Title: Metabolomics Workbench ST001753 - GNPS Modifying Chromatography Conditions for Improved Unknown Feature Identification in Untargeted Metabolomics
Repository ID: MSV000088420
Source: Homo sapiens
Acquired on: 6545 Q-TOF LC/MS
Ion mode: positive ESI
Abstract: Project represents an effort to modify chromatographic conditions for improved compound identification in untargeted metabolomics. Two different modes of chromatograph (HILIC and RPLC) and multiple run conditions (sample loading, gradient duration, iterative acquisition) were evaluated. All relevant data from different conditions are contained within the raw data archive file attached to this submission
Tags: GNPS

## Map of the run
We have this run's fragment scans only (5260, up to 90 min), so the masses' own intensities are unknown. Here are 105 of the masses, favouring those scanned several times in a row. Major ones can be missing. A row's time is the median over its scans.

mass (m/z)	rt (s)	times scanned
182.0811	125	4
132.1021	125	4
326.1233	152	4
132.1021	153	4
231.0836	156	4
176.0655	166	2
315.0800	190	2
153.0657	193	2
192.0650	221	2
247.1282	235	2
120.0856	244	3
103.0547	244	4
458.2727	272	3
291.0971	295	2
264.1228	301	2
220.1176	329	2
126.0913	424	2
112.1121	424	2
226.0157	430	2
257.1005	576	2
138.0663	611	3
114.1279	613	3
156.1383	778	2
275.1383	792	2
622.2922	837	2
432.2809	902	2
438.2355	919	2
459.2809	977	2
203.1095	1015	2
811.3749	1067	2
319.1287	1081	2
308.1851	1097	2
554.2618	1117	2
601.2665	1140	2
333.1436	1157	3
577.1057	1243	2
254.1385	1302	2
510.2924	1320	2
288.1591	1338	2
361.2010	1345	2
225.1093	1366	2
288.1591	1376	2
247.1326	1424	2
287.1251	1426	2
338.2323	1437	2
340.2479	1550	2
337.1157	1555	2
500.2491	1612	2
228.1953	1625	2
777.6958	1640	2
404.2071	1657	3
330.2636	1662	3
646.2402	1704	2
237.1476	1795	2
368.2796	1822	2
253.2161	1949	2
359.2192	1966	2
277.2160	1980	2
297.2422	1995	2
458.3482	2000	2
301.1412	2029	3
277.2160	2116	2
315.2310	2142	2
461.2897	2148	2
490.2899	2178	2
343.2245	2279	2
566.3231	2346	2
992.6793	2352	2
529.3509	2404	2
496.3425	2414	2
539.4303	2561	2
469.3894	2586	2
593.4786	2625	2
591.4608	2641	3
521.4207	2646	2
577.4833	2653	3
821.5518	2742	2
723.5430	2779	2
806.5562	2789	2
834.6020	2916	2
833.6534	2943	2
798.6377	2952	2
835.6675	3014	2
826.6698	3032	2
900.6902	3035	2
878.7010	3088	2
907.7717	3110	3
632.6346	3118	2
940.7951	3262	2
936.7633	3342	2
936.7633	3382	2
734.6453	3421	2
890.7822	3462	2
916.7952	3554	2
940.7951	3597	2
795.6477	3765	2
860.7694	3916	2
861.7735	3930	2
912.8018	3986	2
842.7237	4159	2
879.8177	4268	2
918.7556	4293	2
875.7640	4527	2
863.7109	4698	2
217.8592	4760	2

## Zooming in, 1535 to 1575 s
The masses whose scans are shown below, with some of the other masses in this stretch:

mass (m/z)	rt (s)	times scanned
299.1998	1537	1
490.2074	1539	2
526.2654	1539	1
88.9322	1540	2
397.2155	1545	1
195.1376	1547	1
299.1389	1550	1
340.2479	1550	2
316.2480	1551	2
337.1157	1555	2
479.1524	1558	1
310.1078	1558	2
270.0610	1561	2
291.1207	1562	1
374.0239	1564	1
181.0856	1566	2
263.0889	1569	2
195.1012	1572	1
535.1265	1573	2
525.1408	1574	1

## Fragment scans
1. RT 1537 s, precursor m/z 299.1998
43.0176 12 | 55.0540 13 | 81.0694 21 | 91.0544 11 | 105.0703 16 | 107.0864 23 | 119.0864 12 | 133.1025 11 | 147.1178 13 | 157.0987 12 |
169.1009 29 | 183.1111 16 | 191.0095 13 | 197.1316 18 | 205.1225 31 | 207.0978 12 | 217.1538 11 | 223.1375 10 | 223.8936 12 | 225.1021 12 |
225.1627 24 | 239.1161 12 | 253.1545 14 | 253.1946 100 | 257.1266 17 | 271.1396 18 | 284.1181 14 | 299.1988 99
Tentative composition C20H27O2+. Confidence 0.87.
Assigned peaks:
  43.0176: C2H3O+
  55.0540: C4H7+
  81.0694: C6H9+
  91.0544: C7H7+
  105.0703: C8H9+
  169.1009: C13H13+
  197.1316: C15H17+
  205.1225: C13H17O2+
  225.1627: C17H21+
  253.1946: C19H25+
  299.1988: C20H27O2+ (precursor)

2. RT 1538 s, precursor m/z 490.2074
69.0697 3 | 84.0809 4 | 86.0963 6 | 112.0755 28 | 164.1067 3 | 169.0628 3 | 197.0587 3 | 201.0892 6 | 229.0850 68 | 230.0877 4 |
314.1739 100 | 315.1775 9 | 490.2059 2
C25H32NO9+; most likely C25H31NO9 as [M+H]+. No structure assigned. Confidence 0.89.
Chance of each structure for C25H31NO9 [M+H]+:
  0.15 COc1cc(C=CC=CC=CC(=O)N2CCCCC2)ccc1OC1OC(C(=O)O)C(O)C(O)C1O (in silico)
  0.85 none of these
Assigned peaks:
  86.0963: C5H12N+
  112.0755: C6H10NO+
  229.0850: C14H13O3+
  314.1739: C19H24NO3+
  490.2059: C25H32NO9+ (precursor)

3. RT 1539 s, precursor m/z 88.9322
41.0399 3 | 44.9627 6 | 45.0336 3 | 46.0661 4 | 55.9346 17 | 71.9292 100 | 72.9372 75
Likely inorganic or metal-containing ion. Confidence 0.80.

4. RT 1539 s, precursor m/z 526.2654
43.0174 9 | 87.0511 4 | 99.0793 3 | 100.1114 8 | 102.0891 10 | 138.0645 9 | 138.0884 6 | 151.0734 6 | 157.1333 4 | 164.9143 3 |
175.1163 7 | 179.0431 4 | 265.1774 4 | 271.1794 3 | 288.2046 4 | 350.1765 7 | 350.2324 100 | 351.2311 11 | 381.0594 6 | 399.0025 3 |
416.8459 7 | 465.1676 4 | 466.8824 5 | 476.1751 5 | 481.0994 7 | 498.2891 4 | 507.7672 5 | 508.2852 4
Tentative composition C26H40NO10+. Confidence 0.79.
Assigned peaks:
  43.0174: C2H3O+
  100.1114: C6H14N+
  350.2324: C20H32NO4+
  351.2311: C24H31O2+

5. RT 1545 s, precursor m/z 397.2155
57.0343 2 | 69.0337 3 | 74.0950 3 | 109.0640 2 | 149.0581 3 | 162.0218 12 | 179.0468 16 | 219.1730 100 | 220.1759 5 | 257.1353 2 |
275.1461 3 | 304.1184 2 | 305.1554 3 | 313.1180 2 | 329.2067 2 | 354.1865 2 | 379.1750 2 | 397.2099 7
Tentative composition C20H33N2O4S+. Confidence 0.58.
Assigned peaks:
  162.0218: C5H8NO3S+
  219.1730: C15H23O+
  397.2099: C20H33N2O4S+ (precursor)

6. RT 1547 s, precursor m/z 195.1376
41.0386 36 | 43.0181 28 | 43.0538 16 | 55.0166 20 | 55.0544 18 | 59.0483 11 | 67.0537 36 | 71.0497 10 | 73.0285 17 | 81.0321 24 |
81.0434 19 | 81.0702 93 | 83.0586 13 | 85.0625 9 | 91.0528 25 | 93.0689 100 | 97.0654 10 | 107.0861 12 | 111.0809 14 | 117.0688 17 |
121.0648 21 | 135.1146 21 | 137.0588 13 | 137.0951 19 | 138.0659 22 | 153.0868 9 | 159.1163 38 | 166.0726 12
The ion is C12H19O2+. Confidence 1.00.
Chance of each structure for C12H18O2 [M+H]+:
  0.05 Cnidilide, CCCCC1OC(=O)C2C=CCCC12
  0.04 CC1C=CC(C2(C)CCC(=O)O2)CC1 (in silico)
  0.04 C=C(C)C1CC=C(C)C(OC(C)=O)C1
  0.03 4,7,7-trimethyl-1-oxaspiro[4.5]dec-3-en-2-one, CC1=CC(=O)OC12CCCC(C)(C)C2
  0.03 C=CC(C)CC=CC1(C)CCC(=O)O1 (in silico)
  0.81 none of these
Assigned peaks:
  41.0386: C3H5+
  43.0181: C2H3O+
  43.0538: C3H7+
  55.0544: C4H7+
  59.0483: C3H7O+
  67.0537: C5H7+
  71.0497: C4H7O+
  73.0285: C3H5O2+
  81.0702: C6H9+
  93.0689: C7H9+
  97.0654: C6H9O+
  107.0861: C8H11+
  111.0809: C7H11O+
  117.0688: C9H9+
  121.0648: C8H9O+
  137.0588: C8H9O2+
  137.0951: C9H13O+
  159.1163: C12H15+

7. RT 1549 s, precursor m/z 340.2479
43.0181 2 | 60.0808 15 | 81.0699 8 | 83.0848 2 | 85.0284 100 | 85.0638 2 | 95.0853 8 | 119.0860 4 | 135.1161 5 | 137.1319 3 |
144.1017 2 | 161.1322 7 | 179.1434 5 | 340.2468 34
Probably CAR 12:2, C19H33NO4, as [M+H]+. Confidence 0.81.
Assigned peaks:
  60.0808: C3H10N+
  81.0699: C6H9+
  85.0284: C4H5O2+
  95.0853: C7H11+
  135.1161: C10H15+
  161.1322: C12H17+
  179.1434: C12H19O+
  340.2468: C19H34NO4+ (precursor)

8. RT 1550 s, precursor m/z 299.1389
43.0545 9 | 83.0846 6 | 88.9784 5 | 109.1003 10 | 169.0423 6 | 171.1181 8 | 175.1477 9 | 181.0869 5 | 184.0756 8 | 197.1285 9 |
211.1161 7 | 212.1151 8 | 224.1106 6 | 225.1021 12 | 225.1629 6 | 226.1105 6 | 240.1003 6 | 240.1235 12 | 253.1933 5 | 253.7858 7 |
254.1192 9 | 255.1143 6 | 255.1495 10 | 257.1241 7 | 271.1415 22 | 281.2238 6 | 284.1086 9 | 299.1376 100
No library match. No confident formula. Mass differences fit CO2 to 255.1495. Low-mass fragments fit 109.1003 C8H13+, 83.0846 C6H11+, 43.0545 C3H7+.

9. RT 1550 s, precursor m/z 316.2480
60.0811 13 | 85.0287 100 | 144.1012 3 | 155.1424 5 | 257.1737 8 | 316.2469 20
C17H33NO4, seen as [M+H]+: CAR 10:0.
Assigned peaks:
  60.0811: C3H10N+
  85.0287: C4H5O2+
  144.1012: C7H14NO2+
  155.1424: C10H19O+
  257.1737: C14H25O4+
  316.2469: C17H34NO4+ (precursor)

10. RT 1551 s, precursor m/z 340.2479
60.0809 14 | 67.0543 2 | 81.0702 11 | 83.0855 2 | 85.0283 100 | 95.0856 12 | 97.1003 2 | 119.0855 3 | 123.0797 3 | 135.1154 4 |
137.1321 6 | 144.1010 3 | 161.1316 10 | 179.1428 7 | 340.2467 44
Level 3: CAR 12:2 | C19H33NO4 | [M+H]+.
Assigned peaks:
  60.0809: C3H10N+
  81.0702: C6H9+
  85.0283: C4H5O2+
  95.0856: C7H11+
  137.1321: C10H17+
  161.1316: C12H17+
  179.1428: C12H19O+
  340.2467: C19H34NO4+ (precursor)

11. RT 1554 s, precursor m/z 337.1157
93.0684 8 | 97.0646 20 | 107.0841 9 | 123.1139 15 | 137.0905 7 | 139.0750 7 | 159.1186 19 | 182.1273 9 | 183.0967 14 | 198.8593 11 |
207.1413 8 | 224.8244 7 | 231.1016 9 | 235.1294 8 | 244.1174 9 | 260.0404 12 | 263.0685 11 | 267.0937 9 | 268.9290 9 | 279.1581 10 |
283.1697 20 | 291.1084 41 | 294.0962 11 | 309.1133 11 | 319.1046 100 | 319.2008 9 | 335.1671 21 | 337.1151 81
C17H18N2NaO4+; most likely C17H18N2O4 as [M+Na]+. No structure assigned. Another ion of the same compound would help confirm this. Confidence 0.80.
Assigned peaks:
  97.0646: C6H9O+
  139.0750: C8H11O2+
  231.1016: C14H15O3+
  291.1084: C16H16N2NaO2+
  294.0962: C15H15N2NaO3+•
  319.1046: C17H16N2NaO3+
  337.1151: C17H18N2NaO4+ (precursor)

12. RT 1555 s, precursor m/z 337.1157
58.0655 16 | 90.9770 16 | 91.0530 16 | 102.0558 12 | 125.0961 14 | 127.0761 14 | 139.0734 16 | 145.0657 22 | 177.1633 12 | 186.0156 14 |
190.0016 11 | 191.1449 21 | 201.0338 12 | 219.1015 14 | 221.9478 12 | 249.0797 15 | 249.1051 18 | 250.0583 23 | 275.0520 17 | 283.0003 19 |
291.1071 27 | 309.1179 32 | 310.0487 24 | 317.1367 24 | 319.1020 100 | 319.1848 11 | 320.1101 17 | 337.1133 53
Tentative composition C17H18N2NaO4+. Another ion of the same compound would help confirm this.

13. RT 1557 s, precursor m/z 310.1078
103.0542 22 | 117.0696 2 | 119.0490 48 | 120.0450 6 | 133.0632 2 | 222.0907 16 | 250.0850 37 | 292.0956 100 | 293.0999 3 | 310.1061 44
Tentatively O=C(O)CCc1nc(-c2ccc(O)cc2)c(-c2ccccc2)o1 or a related isomer (C18H15NO4, [M+H]+). Confidence 0.52.
Chance of each structure for C18H15NO4 [M+H]+:
  0.33 O=C(O)CCc1nc(-c2ccc(O)cc2)c(-c2ccccc2)o1
  0.11 O=C(O)CCc1nc(-c2ccccc2)c(-c2ccc(O)cc2)o1
  0.56 none of these
Assigned peaks:
  103.0542: C8H7+
  119.0490: C8H7O+
  120.0450: C7H6NO+
  222.0907: C15H12NO+
  250.0850: C16H12NO2+
  292.0956: C18H14NO3+
  310.1061: C18H16NO4+ (precursor)

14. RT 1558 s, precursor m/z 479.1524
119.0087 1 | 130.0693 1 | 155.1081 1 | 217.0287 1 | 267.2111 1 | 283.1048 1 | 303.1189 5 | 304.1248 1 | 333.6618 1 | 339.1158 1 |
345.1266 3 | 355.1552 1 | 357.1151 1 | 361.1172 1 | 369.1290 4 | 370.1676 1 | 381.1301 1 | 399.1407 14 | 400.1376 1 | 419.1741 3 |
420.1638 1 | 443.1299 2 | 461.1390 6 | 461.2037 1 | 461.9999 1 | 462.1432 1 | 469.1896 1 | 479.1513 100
The ion is C21H28NaO11+. Confidence 0.97.
Assigned peaks:
  303.1189: C15H20NaO5+
  357.1151: C14H22NaO9+
  369.1290: C19H22NaO6+
  399.1407: C20H24NaO7+
  461.1390: C21H26NaO10+
  479.1513: C21H28NaO11+ (precursor)

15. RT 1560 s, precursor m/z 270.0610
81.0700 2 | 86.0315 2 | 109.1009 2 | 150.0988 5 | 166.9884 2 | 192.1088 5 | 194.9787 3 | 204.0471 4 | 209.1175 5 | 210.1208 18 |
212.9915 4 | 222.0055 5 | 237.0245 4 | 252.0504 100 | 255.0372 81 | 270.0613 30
Tentative composition C12H16NO2S2+. Confidence 0.73.
Assigned peaks:
  204.0471: C11H10NOS+
  252.0504: C12H14NOS2+
  255.0372: C11H13NO2S2+•
  270.0613: C12H16NO2S2+ (precursor)

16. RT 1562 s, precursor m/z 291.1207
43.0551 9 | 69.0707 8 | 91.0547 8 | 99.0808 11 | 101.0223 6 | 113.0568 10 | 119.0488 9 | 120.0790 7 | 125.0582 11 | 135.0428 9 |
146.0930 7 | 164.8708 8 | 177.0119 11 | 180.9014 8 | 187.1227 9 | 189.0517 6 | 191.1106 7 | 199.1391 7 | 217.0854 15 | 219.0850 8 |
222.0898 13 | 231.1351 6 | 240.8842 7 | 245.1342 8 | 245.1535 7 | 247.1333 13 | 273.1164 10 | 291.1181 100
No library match. No confident formula. Low-mass fragments fit 99.0808 C6H11O+, 91.0547 C7H7+. Possible markers: 91.0547 (benzyl or tropylium).

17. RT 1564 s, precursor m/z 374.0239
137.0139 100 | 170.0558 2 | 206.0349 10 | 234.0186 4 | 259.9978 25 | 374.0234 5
[M+Na]+ of C14H13N3O4S2, probably Meloxicam, Cc1cnc(NC(=O)C2=C(O)c3ccccc3S(=O)(=O)N2C)s1. Confidence 0.89. Likely class: Benzothiazines.
Chance of each structure for C14H13N3O4S2 [M+Na]+:
  0.89 Meloxicam, Cc1cnc(NC(=O)C2=C(O)c3ccccc3S(=O)(=O)N2C)s1
  0.05 Cc1csc(NC(=O)C2=C(O)c3ccccc3S(=O)(=O)N2C)n1
  0.06 none of these
Assigned peaks:
  137.0139: C4H6N2NaS+
  234.0186: C9H9NNaO3S+
  259.9978: C10H7NNaO4S+
  374.0234: C14H13N3NaO4S2+ (precursor)

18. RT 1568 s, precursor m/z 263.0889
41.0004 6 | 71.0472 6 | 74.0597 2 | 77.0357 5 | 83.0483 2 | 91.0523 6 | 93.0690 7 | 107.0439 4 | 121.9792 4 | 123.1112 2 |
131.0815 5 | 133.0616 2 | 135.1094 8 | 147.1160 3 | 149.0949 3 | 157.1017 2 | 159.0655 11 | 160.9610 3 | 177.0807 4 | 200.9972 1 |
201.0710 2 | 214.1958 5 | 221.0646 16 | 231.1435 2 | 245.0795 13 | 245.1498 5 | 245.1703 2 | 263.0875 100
Tentative composition C12H16NaO5+.

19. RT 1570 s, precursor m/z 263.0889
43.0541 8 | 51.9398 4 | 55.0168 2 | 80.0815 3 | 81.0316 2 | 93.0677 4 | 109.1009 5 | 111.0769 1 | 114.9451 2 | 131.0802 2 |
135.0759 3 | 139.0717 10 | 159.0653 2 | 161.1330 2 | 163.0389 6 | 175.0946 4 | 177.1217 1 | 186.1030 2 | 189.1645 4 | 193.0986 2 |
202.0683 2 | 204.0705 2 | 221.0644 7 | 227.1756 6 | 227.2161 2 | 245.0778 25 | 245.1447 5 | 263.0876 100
Tentative composition C12H16NaO5+. Confidence 0.89.
Assigned peaks:
  43.0541: C3H7+
  55.0168: C3H3O+
  81.0316: C3H6NaO+
  109.1009: C8H13+
  111.0769: C5H12NaO+
  139.0717: C6H12NaO2+
  159.0653: C7H11O4+
  163.0389: C9H7O3+
  245.0778: C12H14NaO4+
  263.0876: C12H16NaO5+ (precursor)

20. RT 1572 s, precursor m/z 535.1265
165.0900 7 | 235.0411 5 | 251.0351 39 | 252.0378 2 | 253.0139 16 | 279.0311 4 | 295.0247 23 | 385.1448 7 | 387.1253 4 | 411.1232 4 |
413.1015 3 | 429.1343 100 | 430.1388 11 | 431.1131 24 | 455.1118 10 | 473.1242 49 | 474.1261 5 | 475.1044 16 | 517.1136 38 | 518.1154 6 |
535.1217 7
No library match. Tentative formulas, best first: C28H24ClN2O7+ 0.09. Mass differences fit H2O to 517.1136, C2H4O2 to 475.1044.

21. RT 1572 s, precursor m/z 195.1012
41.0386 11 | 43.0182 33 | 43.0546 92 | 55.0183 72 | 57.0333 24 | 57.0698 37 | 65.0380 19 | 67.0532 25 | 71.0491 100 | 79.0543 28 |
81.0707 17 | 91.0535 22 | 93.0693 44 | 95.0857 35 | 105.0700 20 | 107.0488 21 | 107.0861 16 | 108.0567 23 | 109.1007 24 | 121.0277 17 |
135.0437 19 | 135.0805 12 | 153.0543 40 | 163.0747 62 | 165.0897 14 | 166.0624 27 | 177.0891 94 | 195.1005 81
C11H15O3+; most likely C11H14O3 as [M+H]+. No structure assigned. Confidence 0.86.
Assigned peaks:
  41.0386: C3H5+
  43.0182: C2H3O+
  43.0546: C3H7+
  55.0183: C3H3O+
  57.0333: C3H5O+
  57.0698: C4H9+
  65.0380: C5H5+
  67.0532: C5H7+
  71.0491: C4H7O+
  79.0543: C6H7+
  91.0535: C7H7+
  93.0693: C7H9+
  95.0857: C7H11+
  105.0700: C8H9+
  107.0488: C7H7O+
  107.0861: C8H11+
  108.0567: C7H8O+•
  109.1007: C8H13+
  121.0277: C7H5O2+
  135.0437: C8H7O2+
  135.0805: C9H11O+
  153.0543: C8H9O3+
  163.0747: C10H11O2+
  165.0897: C10H13O2+
  166.0624: C9H10O3+•
  195.1005: C11H15O3+ (precursor)

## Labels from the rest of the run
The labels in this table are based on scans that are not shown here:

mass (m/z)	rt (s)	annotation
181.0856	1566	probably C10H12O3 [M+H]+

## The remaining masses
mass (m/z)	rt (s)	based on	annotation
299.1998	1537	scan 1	tentatively C20H27O2+
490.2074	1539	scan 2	probably C25H31NO9 [M+H]+
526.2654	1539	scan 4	tentatively C26H40NO10+
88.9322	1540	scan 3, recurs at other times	probably an inorganic or metal-containing ion (perhaps background, or a peak's tail)
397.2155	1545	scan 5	tentatively C20H33N2O4S+
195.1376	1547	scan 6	C12H19O2+
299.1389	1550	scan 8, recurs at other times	unassigned (perhaps background, or a peak's tail)
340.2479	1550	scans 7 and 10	likely CAR 12:2, C19H33NO4 [M+H]+
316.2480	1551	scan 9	putatively CAR 10:0, C17H33NO4 [M+H]+
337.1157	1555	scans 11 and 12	probably C17H18N2O4 [M+Na]+
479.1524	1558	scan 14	C21H28NaO11+
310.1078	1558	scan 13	tentatively O=C(O)CCc1nc(-c2ccc(O)cc2)c(-c2ccccc2)o1 or an isomer, C18H15NO4 [M+H]+
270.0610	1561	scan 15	tentatively C12H16NO2S2+
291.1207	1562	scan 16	unassigned
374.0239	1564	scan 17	likely Meloxicam, C14H13N3O4S2 [M+Na]+
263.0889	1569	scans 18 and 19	tentatively C12H16NaO5+
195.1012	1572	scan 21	probably C11H14O3 [M+H]+
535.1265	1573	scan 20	unassigned
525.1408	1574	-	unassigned